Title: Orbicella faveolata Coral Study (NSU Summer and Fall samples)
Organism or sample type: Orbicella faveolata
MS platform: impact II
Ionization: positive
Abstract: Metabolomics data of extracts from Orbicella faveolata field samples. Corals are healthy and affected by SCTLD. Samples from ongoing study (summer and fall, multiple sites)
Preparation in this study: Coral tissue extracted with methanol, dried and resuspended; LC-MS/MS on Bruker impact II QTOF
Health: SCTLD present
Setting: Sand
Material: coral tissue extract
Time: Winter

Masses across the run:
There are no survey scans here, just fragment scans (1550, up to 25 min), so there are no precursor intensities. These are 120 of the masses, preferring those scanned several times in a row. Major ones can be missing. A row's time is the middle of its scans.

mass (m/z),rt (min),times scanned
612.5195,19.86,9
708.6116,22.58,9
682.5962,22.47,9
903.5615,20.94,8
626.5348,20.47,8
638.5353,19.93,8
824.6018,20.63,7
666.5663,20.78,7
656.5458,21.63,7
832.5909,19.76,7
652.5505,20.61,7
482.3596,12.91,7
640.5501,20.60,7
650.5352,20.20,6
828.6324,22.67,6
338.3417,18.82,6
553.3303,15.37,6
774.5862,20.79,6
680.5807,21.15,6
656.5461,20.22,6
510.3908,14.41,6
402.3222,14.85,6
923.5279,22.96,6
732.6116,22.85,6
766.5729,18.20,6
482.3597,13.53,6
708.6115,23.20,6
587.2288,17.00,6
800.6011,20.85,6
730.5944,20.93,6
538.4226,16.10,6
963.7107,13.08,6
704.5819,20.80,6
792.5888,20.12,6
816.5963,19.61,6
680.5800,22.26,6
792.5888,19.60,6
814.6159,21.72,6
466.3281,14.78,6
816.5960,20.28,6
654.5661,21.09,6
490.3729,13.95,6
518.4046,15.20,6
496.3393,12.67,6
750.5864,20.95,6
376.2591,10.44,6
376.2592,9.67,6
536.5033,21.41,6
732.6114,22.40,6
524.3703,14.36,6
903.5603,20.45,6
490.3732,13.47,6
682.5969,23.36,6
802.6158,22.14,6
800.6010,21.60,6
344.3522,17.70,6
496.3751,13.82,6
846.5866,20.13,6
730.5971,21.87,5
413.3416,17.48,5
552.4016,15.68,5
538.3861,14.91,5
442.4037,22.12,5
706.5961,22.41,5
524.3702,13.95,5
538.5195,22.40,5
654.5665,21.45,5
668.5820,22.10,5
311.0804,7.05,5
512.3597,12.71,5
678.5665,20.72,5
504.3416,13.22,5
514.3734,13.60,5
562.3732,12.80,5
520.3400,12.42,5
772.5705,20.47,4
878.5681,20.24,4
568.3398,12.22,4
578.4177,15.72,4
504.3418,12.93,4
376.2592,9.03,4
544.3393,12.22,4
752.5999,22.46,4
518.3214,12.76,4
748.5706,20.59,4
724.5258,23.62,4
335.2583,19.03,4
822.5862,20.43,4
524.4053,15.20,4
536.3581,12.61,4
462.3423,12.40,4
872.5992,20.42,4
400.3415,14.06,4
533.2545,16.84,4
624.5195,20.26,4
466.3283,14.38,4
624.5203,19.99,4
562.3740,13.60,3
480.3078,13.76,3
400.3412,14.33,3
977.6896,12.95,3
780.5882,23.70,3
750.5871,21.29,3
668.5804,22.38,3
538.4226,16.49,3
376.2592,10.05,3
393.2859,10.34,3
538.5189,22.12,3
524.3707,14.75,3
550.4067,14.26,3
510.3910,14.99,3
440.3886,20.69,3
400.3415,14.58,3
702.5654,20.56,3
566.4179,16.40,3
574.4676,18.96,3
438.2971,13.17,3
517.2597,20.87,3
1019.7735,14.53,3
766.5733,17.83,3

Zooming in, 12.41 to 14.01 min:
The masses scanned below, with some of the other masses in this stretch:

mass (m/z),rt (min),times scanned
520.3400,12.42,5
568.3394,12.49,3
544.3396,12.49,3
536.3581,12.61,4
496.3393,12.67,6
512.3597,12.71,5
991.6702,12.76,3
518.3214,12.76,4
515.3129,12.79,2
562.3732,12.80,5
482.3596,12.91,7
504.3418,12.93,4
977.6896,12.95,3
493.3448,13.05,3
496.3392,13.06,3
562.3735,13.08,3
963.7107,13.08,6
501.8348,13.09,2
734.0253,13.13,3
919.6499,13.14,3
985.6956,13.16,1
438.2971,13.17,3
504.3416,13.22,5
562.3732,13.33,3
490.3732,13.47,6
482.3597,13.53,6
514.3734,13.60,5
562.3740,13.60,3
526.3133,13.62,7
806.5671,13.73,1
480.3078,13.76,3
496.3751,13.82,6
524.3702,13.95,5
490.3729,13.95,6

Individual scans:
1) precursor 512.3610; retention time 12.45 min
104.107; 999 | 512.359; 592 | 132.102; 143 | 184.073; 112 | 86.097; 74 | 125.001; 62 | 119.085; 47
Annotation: Fragments with one fitting formula: 132.102 C6H14NO2+, 104.107 C5H14NO+, 86.097 C5H12N+.

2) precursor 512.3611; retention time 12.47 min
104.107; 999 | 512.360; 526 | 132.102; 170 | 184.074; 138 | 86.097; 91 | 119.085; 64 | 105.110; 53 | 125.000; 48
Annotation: Fragments with one fitting formula: 119.085 C9H11+, 104.107 C5H14NO+, 86.097 C5H12N+. Ranked ion formulas (unconfirmed): C25H56NO5P2+, score 0.10.

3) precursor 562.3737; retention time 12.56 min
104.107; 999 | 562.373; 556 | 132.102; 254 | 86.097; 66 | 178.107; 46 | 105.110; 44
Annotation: Tentatively LDGCC 22:6, CCC=CCC=CCC=CCC=CCC=CCC=CCCC(=O)OCC(O)COC(OCC[N+](C)(C)C)C(=O)[O-] or a related isomer (C32H51NO7, [M+H]+). Class: Glycerolipids.
Peak formulas, by exact mass: m/z 86.097 C5H12N+; m/z 104.107 C5H14NO+; m/z 132.102 C6H14NO2+; m/z 178.107 C7H16NO4+; m/z 562.373 precursor

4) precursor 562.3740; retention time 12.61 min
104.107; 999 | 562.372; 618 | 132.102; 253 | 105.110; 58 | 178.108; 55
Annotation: Tentatively LDGCC 22:6, CCC=CCC=CCC=CCC=CCC=CCC=CCCC(=O)OCC(O)COC(OCC[N+](C)(C)C)C(=O)[O-] or a related isomer (C32H51NO7, [M+H]+).
Peak formulas, by exact mass: m/z 104.107 C5H14NO+; m/z 132.102 C6H14NO2+; m/z 178.108 C7H16NO4+; m/z 562.372 precursor

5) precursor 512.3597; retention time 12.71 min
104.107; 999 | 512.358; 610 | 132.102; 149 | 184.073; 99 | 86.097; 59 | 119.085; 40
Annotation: Fragments with one fitting formula: 132.102 C6H14NO2+, 104.107 C5H14NO+, 86.097 C5H12N+.

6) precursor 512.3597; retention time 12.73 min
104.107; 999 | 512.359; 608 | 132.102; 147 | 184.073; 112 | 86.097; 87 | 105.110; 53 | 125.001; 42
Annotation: Fragments with one fitting formula: 104.107 C5H14NO+, 86.097 C5H12N+.

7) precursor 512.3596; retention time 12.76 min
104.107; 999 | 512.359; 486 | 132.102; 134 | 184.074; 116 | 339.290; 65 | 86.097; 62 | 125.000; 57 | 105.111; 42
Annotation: Fragments with one fitting formula: 132.102 C6H14NO2+, 104.107 C5H14NO+, 86.097 C5H12N+.

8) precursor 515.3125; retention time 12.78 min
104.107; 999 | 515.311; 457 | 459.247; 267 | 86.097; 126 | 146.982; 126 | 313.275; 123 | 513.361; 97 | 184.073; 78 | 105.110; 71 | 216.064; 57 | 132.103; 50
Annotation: Fragments with one fitting formula: 104.107 C5H14NO+, 86.097 C5H12N+.

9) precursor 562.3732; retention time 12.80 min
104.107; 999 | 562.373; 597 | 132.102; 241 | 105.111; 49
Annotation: Tentatively LDGCC 22:6, CCC=CCC=CCC=CCC=CCC=CCC=CCCC(=O)OCC(O)COC(OCC[N+](C)(C)C)C(=O)[O-] or a related isomer (C32H51NO7, [M+H]+).
Peak formulas, by exact mass: m/z 104.107 C5H14NO+; m/z 132.102 C6H14NO2+; m/z 562.373 precursor

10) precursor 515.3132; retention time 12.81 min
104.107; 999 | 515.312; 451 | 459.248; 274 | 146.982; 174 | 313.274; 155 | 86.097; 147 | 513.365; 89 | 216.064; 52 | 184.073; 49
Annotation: Fragments with one fitting formula: 104.107 C5H14NO+, 86.097 C5H12N+.

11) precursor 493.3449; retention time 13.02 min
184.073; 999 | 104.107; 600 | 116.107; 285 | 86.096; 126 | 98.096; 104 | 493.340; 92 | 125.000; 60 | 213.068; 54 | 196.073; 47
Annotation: Fragments with one fitting formula: 116.107 C6H14NO+, 104.107 C5H14NO+, 98.096 C6H12N+, 86.096 C5H12N+.

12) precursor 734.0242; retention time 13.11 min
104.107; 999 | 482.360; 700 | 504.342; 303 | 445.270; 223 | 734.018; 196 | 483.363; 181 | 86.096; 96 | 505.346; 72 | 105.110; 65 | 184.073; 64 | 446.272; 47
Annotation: Fragments with one fitting formula: 104.107 C5H14NO+, 86.096 C5H12N+.

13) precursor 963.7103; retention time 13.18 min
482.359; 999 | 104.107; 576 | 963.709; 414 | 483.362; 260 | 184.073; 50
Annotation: Ion formula probably C48H105N2O12P2+.
Peak formulas, by exact mass: m/z 104.107 C5H14NO+; m/z 482.359 C24H53NO6P+; m/z 963.709 precursor

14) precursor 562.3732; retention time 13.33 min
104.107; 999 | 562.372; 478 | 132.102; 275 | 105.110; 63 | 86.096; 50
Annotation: Tentatively LDGCC 22:6, CCC=CCC=CCC=CCC=CCC=CCC=CCCC(=O)OCC(O)COC(OCC[N+](C)(C)C)C(=O)[O-] or a related isomer (C32H51NO7, [M+H]+).
Peak formulas, by exact mass: m/z 86.096 C5H12N+; m/z 104.107 C5H14NO+; m/z 132.102 C6H14NO2+; m/z 562.372 precursor

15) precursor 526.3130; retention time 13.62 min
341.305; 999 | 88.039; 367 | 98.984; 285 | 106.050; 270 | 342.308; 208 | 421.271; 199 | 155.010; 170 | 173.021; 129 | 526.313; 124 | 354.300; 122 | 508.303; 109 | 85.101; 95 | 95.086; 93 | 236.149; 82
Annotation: A weak lead: LPS 18:0, C24H48NO9P, [M+H]+.
Peak formulas, by exact mass: m/z 85.101 C6H13+; m/z 88.039 C3H6NO2+; m/z 95.086 C7H11+; m/z 98.984 H4O4P+; m/z 106.050 C3H8NO3+; m/z 155.010 C3H8O5P+; m/z 173.021 C3H10O6P+; m/z 236.149 C10H22NO5+; m/z 341.305 C21H41O3+; m/z 354.300 C21H40NO3+; m/z 421.271 C21H42O6P+; m/z 508.303 C24H47NO8P+; m/z 526.313 precursor

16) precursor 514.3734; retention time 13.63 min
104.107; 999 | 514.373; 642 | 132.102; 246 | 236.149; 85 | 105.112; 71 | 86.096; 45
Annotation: Tentatively LDGCC 18:2, CCCCCC=CCC=CCCCCCCCC(=O)OCC(O)COC(OCC[N+](C)(C)C)C(=O)[O-] or a related isomer (C28H51NO7, [M+H]+). Class: Fatty Acyls.
Peak formulas, by exact mass: m/z 86.096 C5H12N+; m/z 104.107 C5H14NO+; m/z 132.102 C6H14NO2+; m/z 236.149 C10H22NO5+; m/z 514.373 precursor

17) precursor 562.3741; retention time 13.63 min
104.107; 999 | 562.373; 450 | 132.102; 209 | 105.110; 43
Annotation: Tentatively LDGCC 22:6, CCC=CCC=CCC=CCC=CCC=CCC=CCCC(=O)OCC(O)COC(OCC[N+](C)(C)C)C(=O)[O-] or a related isomer (C32H51NO7, [M+H]+). Class: Glycerolipids.
Peak formulas, by exact mass: m/z 104.107 C5H14NO+; m/z 132.102 C6H14NO2+; m/z 562.373 precursor

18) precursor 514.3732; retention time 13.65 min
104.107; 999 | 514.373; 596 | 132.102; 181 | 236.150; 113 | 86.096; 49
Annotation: Tentatively LDGCC 18:2, CCCCCC=CCC=CCCCCCCCC(=O)OCC(O)COC(OCC[N+](C)(C)C)C(=O)[O-] or a related isomer (C28H51NO7, [M+H]+). Class: Fatty Acyls.
Peak formulas, by exact mass: m/z 86.096 C5H12N+; m/z 104.107 C5H14NO+; m/z 132.102 C6H14NO2+; m/z 236.150 C10H22NO5+; m/z 514.373 precursor

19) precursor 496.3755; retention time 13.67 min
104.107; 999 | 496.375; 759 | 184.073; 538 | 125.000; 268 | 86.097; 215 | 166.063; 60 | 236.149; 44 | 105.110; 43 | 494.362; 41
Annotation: Likely the lipid LPC O-17:0 (C25H54NO6P, [M+H]+).
Peak formulas, by exact mass: m/z 86.097 C5H12N+; m/z 104.107 C5H14NO+; m/z 125.000 C2H6O4P+; m/z 166.063 C5H13NO3P+; m/z 496.375 precursor

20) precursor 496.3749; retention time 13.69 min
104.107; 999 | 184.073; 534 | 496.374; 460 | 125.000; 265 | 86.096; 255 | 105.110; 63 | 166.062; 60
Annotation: Likely the lipid LPC O-17:0 (C25H54NO6P, [M+H]+).
Peak formulas, by exact mass: m/z 86.096 C5H12N+; m/z 104.107 C5H14NO+; m/z 125.000 C2H6O4P+; m/z 166.062 C5H13NO3P+; m/z 496.374 precursor

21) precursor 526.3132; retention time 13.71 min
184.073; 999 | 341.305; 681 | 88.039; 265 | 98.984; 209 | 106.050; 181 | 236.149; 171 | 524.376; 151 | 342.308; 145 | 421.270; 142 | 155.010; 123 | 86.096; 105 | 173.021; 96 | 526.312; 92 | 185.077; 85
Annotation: A weak lead: LPS 18:0, C24H48NO9P, [M+H]+.
Peak formulas, by exact mass: m/z 86.096 C5H12N+; m/z 88.039 C3H6NO2+; m/z 98.984 H4O4P+; m/z 106.050 C3H8NO3+; m/z 155.010 C3H8O5P+; m/z 173.021 C3H10O6P+; m/z 236.149 C10H22NO5+; m/z 341.305 C21H41O3+; m/z 421.270 C21H42O6P+; m/z 526.312 precursor

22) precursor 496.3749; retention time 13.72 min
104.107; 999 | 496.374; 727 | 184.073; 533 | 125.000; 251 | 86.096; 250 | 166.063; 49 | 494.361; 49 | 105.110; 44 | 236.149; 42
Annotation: Likely the lipid LPC O-17:0 (C25H54NO6P, [M+H]+).
Peak formulas, by exact mass: m/z 86.096 C5H12N+; m/z 104.107 C5H14NO+; m/z 125.000 C2H6O4P+; m/z 166.063 C5H13NO3P+; m/z 496.374 precursor

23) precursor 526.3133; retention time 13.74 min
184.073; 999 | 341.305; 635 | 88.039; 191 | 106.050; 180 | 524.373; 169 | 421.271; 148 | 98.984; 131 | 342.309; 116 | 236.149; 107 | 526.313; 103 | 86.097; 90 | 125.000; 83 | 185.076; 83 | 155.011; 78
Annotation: A weak lead: LPS 18:0, C24H48NO9P, [M+H]+.
Peak formulas, by exact mass: m/z 86.097 C5H12N+; m/z 88.039 C3H6NO2+; m/z 98.984 H4O4P+; m/z 106.050 C3H8NO3+; m/z 125.000 C2H6O4P+; m/z 155.011 C3H8O5P+; m/z 236.149 C10H22NO5+; m/z 341.305 C21H41O3+; m/z 421.271 C21H42O6P+; m/z 526.313 precursor

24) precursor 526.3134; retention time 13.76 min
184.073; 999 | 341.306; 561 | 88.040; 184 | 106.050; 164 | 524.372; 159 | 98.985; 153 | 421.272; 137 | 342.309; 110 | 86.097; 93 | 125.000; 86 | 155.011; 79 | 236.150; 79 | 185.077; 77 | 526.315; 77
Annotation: A weak lead: LPS 18:0, C24H48NO9P, [M+H]+.
Peak formulas, by exact mass: m/z 86.097 C5H12N+; m/z 88.040 C3H6NO2+; m/z 98.985 H4O4P+; m/z 106.050 C3H8NO3+; m/z 125.000 C2H6O4P+; m/z 155.011 C3H8O5P+; m/z 236.150 C10H22NO5+; m/z 341.306 C21H41O3+; m/z 421.272 C21H42O6P+; m/z 526.315 precursor

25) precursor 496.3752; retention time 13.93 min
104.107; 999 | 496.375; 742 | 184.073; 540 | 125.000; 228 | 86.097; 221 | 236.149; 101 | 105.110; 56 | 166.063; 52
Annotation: Likely the lipid LPC O-17:0 (C25H54NO6P, [M+H]+).
Peak formulas, by exact mass: m/z 86.097 C5H12N+; m/z 104.107 C5H14NO+; m/z 125.000 C2H6O4P+; m/z 166.063 C5H13NO3P+; m/z 496.375 precursor

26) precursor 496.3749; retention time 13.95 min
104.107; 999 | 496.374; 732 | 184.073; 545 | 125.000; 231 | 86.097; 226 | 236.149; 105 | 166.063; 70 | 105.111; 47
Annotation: Likely the lipid LPC O-17:0 (C25H54NO6P, [M+H]+).
Peak formulas, by exact mass: m/z 86.097 C5H12N+; m/z 104.107 C5H14NO+; m/z 125.000 C2H6O4P+; m/z 166.063 C5H13NO3P+; m/z 496.374 precursor

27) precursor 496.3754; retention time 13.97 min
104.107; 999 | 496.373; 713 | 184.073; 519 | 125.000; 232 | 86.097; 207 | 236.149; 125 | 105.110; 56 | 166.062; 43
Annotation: Ranked ion formulas (unconfirmed): C25H55NO6P+, score 0.80. If right, neutral C25H54NO6P, [M+H]+. If C25H55NO6P+: fragments: 166.062 C5H13NO3P+, 125.000 C2H6O4P+, 104.107 C5H14NO+, 86.097 C5H12N+.

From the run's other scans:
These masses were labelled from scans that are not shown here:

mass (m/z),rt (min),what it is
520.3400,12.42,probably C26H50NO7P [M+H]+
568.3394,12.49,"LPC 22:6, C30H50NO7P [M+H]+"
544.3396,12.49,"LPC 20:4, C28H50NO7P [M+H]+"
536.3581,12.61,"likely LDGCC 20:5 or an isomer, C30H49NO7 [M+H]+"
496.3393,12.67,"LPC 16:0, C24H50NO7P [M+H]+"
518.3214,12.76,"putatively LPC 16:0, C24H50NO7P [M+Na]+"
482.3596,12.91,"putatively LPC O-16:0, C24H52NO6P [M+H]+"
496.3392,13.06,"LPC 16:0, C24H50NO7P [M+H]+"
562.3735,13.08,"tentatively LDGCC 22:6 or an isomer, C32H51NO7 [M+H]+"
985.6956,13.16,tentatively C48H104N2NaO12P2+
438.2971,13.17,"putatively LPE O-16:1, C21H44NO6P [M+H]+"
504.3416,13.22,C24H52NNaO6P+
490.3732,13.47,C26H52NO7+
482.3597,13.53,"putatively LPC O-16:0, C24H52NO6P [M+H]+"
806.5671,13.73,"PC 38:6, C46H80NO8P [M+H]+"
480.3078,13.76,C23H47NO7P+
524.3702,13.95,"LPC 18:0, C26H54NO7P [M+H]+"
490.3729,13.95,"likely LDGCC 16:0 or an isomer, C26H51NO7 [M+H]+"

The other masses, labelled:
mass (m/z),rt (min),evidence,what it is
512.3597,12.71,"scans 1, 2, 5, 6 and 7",unknown
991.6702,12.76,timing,probably [2M+H]+ of the molecule that gives 518.3214 (putatively LPC 16:0)
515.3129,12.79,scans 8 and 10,unknown
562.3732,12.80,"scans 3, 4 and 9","tentatively LDGCC 22:6 or an isomer, C32H51NO7 [M+H]+"
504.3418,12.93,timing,probably [M+Na]+ of the molecule that gives 482.3596 (putatively LPC O-16:0)
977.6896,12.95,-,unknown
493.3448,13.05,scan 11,unknown
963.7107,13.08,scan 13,tentatively C48H105N2O12P2+
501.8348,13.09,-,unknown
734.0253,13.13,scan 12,unknown
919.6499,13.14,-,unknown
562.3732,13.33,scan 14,"tentatively LDGCC 22:6 or an isomer, C32H51NO7 [M+H]+"
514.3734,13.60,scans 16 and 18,"tentatively LDGCC 18:2 or an isomer, C28H51NO7 [M+H]+"
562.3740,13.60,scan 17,"tentatively LDGCC 22:6 or an isomer, C32H51NO7 [M+H]+"
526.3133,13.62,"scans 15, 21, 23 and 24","tentatively LPS 18:0, C24H48NO9P [M+H]+"
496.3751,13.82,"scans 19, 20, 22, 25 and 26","likely LPC O-17:0, C25H54NO6P [M+H]+"

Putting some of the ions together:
- At 12.76 min, 2 masses probably come from one molecule, putatively LPC 16:0 (C24H50NO7P): 518.3214 [M+Na]+ and 991.6702 [2M+H]+.
- At 12.91 min, 2 masses probably come from one molecule, putatively LPC O-16:0 (C24H52NO6P): 482.3596 [M+H]+ and 504.3418 [M+Na]+.